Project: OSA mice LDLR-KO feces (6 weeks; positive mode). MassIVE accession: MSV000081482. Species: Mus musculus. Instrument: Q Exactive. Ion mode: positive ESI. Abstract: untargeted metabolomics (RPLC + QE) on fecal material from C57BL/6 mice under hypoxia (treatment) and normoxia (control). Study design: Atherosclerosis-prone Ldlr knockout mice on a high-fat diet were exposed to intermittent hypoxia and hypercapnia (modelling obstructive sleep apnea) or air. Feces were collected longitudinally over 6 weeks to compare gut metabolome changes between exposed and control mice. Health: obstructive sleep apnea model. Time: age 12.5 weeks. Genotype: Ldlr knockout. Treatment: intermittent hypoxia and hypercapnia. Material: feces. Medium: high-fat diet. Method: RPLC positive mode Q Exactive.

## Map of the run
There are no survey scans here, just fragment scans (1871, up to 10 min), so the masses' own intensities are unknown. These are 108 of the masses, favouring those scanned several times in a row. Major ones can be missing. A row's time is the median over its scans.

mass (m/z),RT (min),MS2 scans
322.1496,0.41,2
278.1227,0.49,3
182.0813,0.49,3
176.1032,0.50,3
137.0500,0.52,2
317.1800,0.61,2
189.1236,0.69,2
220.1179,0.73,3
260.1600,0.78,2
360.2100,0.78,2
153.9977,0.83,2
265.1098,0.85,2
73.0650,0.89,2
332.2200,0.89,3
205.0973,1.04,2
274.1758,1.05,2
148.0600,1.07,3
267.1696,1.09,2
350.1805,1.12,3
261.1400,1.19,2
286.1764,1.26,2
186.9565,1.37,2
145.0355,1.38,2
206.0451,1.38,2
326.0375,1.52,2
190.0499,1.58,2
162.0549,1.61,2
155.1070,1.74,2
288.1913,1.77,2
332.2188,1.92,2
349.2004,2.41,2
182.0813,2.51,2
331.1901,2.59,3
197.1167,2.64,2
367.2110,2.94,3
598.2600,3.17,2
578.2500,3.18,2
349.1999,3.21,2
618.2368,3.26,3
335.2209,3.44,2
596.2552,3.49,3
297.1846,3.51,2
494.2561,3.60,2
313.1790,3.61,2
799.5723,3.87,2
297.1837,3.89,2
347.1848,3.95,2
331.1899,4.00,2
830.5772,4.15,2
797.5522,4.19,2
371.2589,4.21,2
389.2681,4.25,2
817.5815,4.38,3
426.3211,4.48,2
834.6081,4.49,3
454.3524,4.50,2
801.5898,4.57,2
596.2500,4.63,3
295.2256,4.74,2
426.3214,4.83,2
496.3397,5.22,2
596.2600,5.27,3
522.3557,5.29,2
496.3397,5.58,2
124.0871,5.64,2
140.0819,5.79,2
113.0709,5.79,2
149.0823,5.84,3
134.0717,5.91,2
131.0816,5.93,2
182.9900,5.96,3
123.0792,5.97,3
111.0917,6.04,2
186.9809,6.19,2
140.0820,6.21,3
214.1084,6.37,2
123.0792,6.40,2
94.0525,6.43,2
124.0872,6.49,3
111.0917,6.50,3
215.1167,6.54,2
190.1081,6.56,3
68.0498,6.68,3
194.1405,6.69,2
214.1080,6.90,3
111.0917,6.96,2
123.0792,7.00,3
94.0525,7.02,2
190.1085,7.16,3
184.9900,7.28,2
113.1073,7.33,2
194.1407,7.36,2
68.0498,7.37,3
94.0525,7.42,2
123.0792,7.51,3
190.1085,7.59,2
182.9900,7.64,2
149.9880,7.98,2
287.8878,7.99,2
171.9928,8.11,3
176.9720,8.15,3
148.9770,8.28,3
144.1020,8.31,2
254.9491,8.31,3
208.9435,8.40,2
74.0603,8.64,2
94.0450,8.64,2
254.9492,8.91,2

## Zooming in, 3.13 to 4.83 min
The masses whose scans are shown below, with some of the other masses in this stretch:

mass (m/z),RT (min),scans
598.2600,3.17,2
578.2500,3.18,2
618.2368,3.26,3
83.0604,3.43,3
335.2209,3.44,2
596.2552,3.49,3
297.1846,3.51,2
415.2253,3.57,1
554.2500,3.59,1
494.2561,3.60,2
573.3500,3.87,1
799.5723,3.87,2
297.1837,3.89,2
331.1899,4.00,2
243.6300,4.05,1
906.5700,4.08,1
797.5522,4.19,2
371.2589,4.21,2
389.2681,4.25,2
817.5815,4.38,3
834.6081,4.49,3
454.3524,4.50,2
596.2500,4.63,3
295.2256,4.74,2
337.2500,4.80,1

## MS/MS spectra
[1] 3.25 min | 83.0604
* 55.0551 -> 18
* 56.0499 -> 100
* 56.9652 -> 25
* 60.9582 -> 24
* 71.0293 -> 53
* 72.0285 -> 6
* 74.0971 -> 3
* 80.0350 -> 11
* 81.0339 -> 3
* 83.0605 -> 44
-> The ion is C4H7N2+. This scan alone may not settle the call.

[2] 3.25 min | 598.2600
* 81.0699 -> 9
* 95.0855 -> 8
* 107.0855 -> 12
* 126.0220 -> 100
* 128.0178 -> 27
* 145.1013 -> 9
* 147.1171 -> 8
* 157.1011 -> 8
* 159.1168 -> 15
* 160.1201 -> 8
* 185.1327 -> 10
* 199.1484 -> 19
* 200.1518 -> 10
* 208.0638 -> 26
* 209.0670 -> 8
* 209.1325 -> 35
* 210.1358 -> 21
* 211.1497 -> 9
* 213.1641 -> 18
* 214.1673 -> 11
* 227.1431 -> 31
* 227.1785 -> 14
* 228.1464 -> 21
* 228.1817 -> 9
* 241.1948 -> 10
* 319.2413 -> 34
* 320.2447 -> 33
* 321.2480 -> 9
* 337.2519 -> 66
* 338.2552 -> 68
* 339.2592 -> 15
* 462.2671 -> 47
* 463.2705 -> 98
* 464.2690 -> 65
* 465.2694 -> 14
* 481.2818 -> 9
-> C26H46NO10S2+; most likely C26H45NO10S2 as [M+H]+. No structure assigned. The selected precursor is its M+2 isotope peak. (p = 0.72)

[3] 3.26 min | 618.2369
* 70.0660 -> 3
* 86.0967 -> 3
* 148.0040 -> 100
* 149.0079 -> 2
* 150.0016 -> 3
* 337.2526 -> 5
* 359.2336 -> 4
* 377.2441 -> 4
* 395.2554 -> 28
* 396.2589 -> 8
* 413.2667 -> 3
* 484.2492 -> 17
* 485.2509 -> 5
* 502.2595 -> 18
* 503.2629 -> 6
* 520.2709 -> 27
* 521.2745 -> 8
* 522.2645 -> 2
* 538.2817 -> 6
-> [M+Na]+ of C26H45NO10S2; a weak lead is 3-Sulfocholyltaurine, CC(CCC(=O)NCCS(=O)(=O)O)C1CCC2C3C(O)CC4CC(OS(=O)(=O)O)CCC4(C)C3CC(O)C12C or something close to it. (p = 0.52). Class: Steroids and steroid derivatives.
Ranked candidates for C26H45NO10S2 [M+Na]+:
  3-Sulfocholyltaurine, CC(CCC(=O)NCCS(=O)(=O)O)C1CCC2C3C(O)CC4CC(OS(=O)(=O)O)CCC4(C)C3CC(O)C12C, p=14%
  CC(CCC(=O)NCCS(=O)(=O)O)C1CCC2C3C(OS(=O)(=O)O)CC4CC(O)CCC4(C)C3CC(O)C12C, p=9%
  CC(CCC(=O)NCCS(=O)(=O)O)C1CCC2C3C(OS(=O)(=O)O)C(O)C4CC(O)CCC4(C)C3CCC12C, p=7%
  other, p=70%
Peak formulas, by exact mass:
  538.2817 C26H45NNaO7S+ (SO3 lost)
  520.2709 C26H43NNaO6S+ (H2O4S lost)

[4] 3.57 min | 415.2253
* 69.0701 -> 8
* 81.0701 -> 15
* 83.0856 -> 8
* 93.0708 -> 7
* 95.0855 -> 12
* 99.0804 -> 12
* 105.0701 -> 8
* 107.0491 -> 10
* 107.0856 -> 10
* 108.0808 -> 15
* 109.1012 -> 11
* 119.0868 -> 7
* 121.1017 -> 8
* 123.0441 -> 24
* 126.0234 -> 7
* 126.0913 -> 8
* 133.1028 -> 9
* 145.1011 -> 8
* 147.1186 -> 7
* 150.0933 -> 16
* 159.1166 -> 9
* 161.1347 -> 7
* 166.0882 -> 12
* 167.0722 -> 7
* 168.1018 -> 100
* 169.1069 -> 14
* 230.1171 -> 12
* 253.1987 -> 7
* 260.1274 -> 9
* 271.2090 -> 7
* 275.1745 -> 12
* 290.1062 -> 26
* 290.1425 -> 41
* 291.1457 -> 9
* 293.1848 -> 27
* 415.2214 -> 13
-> Tentative composition C23H31N2O5+. (p = 0.50).
Peak formulas, by exact mass:
  415.2214 precursor
  293.1848 C16H25N2O3+ (C7H6O2 lost)
  275.1745 C16H23N2O2+ (C7H8O3 lost)
  260.1274 C15H18NO3+ (C8H13NO2 lost)
  230.1171 C14H16NO2+ (C9H15NO3 lost)
  168.1018 C9H14NO2+
  159.1166 C12H15+
  145.1011 C11H13+
  126.0913 C7H12NO+
  123.0441 C7H7O2+
  121.1017 C9H13+
  109.1012 C8H13+
  108.0808 C7H10N+
  107.0856 C8H11+
  107.0491 C7H7O+
  105.0701 C8H9+
  99.0804 C6H11O+
  95.0855 C7H11+
  93.0708 C7H9+
  83.0856 C6H11+
  81.0701 C6H9+
  69.0701 C5H9+

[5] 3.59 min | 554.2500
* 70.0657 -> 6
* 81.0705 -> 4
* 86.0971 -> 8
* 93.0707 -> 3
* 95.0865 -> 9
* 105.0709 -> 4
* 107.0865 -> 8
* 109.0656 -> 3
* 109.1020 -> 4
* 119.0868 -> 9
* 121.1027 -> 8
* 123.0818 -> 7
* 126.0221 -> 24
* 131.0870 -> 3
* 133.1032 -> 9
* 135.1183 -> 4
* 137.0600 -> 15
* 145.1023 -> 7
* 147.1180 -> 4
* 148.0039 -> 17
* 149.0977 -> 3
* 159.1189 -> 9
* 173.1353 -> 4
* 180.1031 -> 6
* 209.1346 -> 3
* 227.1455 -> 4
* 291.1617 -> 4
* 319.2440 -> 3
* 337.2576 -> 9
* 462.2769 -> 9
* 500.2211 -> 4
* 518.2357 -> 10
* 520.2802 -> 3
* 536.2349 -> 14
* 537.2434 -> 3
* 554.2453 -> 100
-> Mass differences fit 3 H2O to 500.2211. Low-mass fragments fit 147.1180 C11H15+, 109.1020 C8H13+, 109.0656 C7H9O+, 107.0865 C8H11+, 105.0709 C8H9+, 95.0865 C7H11+, 93.0707 C7H9+, 86.0971 C5H12N+, 81.0705 C6H9+, 70.0657 C4H8N+. Commonly read as 86.0971 (leucine or isoleucine immonium), 70.0657 (proline immonium), though other structures fit.

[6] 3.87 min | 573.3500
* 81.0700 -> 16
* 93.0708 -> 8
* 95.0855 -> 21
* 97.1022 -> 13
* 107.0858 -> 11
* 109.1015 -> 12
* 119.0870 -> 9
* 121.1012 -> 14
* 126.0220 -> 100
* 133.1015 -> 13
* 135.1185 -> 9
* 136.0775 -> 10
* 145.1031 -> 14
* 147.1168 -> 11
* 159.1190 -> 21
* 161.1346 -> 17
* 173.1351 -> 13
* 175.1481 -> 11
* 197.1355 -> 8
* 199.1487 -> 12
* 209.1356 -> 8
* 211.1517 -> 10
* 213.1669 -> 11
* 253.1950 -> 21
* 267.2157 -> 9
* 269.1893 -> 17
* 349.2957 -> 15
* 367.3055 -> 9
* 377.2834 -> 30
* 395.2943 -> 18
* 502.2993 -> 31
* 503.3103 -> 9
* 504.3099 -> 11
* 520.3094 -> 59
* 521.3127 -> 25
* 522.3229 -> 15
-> Low-mass fragments fit 147.1168 C11H15+, 133.1015 C10H13+, 121.1012 C9H13+, 109.1015 C8H13+, 107.0858 C8H11+, 97.1022 C7H13+, 95.0855 C7H11+, 93.0708 C7H9+, 81.0700 C6H9+.

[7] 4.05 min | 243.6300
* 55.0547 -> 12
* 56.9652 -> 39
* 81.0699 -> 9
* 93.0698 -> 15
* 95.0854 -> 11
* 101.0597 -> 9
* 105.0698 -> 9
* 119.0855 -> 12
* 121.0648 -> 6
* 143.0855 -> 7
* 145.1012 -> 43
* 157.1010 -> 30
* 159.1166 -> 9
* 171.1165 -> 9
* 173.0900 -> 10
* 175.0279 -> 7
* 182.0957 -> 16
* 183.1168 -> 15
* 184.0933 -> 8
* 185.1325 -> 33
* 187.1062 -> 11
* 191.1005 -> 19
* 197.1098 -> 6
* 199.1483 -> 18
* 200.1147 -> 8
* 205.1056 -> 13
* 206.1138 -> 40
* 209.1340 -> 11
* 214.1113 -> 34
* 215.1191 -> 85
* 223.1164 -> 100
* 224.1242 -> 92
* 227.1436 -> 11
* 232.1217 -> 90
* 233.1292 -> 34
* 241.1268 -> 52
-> Unassigned.

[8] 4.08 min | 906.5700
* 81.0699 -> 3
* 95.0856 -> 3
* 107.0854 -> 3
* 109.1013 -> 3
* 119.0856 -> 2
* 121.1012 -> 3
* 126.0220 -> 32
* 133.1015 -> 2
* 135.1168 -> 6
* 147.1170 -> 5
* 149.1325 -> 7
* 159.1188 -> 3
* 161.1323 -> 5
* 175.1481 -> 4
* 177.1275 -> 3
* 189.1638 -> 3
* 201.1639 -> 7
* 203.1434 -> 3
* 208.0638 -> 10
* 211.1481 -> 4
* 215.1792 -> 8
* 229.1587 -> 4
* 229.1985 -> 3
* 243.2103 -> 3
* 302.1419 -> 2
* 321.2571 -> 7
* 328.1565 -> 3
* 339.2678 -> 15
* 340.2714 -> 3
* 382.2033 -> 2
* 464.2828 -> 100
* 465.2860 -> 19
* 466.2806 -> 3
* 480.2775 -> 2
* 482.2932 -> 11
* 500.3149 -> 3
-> Low-mass fragments fit 161.1323 C12H17+, 149.1325 C11H17+, 135.1168 C10H15+.

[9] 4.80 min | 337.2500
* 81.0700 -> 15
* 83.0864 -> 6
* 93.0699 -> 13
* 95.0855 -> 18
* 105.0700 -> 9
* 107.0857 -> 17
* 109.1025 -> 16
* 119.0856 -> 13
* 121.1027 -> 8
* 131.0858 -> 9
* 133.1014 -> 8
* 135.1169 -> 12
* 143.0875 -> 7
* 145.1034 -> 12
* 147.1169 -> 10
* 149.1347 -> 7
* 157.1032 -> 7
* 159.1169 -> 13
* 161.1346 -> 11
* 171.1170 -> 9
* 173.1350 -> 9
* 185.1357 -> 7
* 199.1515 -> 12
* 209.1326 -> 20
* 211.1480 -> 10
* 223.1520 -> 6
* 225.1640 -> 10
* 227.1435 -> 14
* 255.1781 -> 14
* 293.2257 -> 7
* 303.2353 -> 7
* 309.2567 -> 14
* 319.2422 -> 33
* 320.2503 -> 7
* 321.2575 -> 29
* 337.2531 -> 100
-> Tentative composition C24H33O+. Possibly formed in the source. (p = 0.81).
Peak formulas, by exact mass:
  337.2531 precursor
  320.2503 C24H32+•
  319.2422 C24H31+ (H2O lost)
  309.2567 C23H33+ (CO lost)
  293.2257 C22H29+ (C2H4O lost)
  227.1435 C16H19O+ (C8H14 lost)
  225.1640 C17H21+ (C7H12O lost)
  211.1480 C16H19+ (C8H14O lost)
  209.1326 C16H17+ (C8H16O lost)
  171.1170 C13H15+ (C11H18O lost)
  159.1169 C12H15+ (C12H18O lost)
  147.1169 C11H15+ (C13H18O lost)
  135.1169 C10H15+
  133.1014 C10H13+
  131.0858 C10H11+
  119.0856 C9H11+
  107.0857 C8H11+
  105.0700 C8H9+
  95.0855 C7H11+
  93.0699 C7H9+
  83.0864 C6H11+
  81.0700 C6H9+

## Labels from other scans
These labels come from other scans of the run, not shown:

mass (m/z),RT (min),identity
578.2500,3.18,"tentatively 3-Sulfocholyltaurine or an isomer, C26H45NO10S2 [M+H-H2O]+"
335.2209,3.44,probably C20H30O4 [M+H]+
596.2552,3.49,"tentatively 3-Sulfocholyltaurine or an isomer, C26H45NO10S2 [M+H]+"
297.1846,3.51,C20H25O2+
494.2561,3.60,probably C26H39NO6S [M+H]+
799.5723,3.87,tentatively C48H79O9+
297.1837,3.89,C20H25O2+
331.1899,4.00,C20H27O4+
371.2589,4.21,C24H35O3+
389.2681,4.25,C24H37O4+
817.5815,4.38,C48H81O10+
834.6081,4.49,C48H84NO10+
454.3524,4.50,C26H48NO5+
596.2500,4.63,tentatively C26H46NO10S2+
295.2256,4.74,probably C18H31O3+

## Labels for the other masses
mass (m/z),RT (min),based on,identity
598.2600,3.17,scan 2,perhaps an isotope peak of C26H46NO10S2+
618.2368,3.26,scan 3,"tentatively 3-Sulfocholyltaurine or an isomer, C26H45NO10S2 [M+Na]+"
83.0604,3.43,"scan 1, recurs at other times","probably C4H7N2+ (perhaps background, or a peak's tail)"
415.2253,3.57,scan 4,tentatively C23H31N2O5+
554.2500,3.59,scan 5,unknown
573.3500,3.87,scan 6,unknown
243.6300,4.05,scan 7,unknown
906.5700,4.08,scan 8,unknown
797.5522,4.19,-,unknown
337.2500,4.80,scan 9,tentatively C24H33O+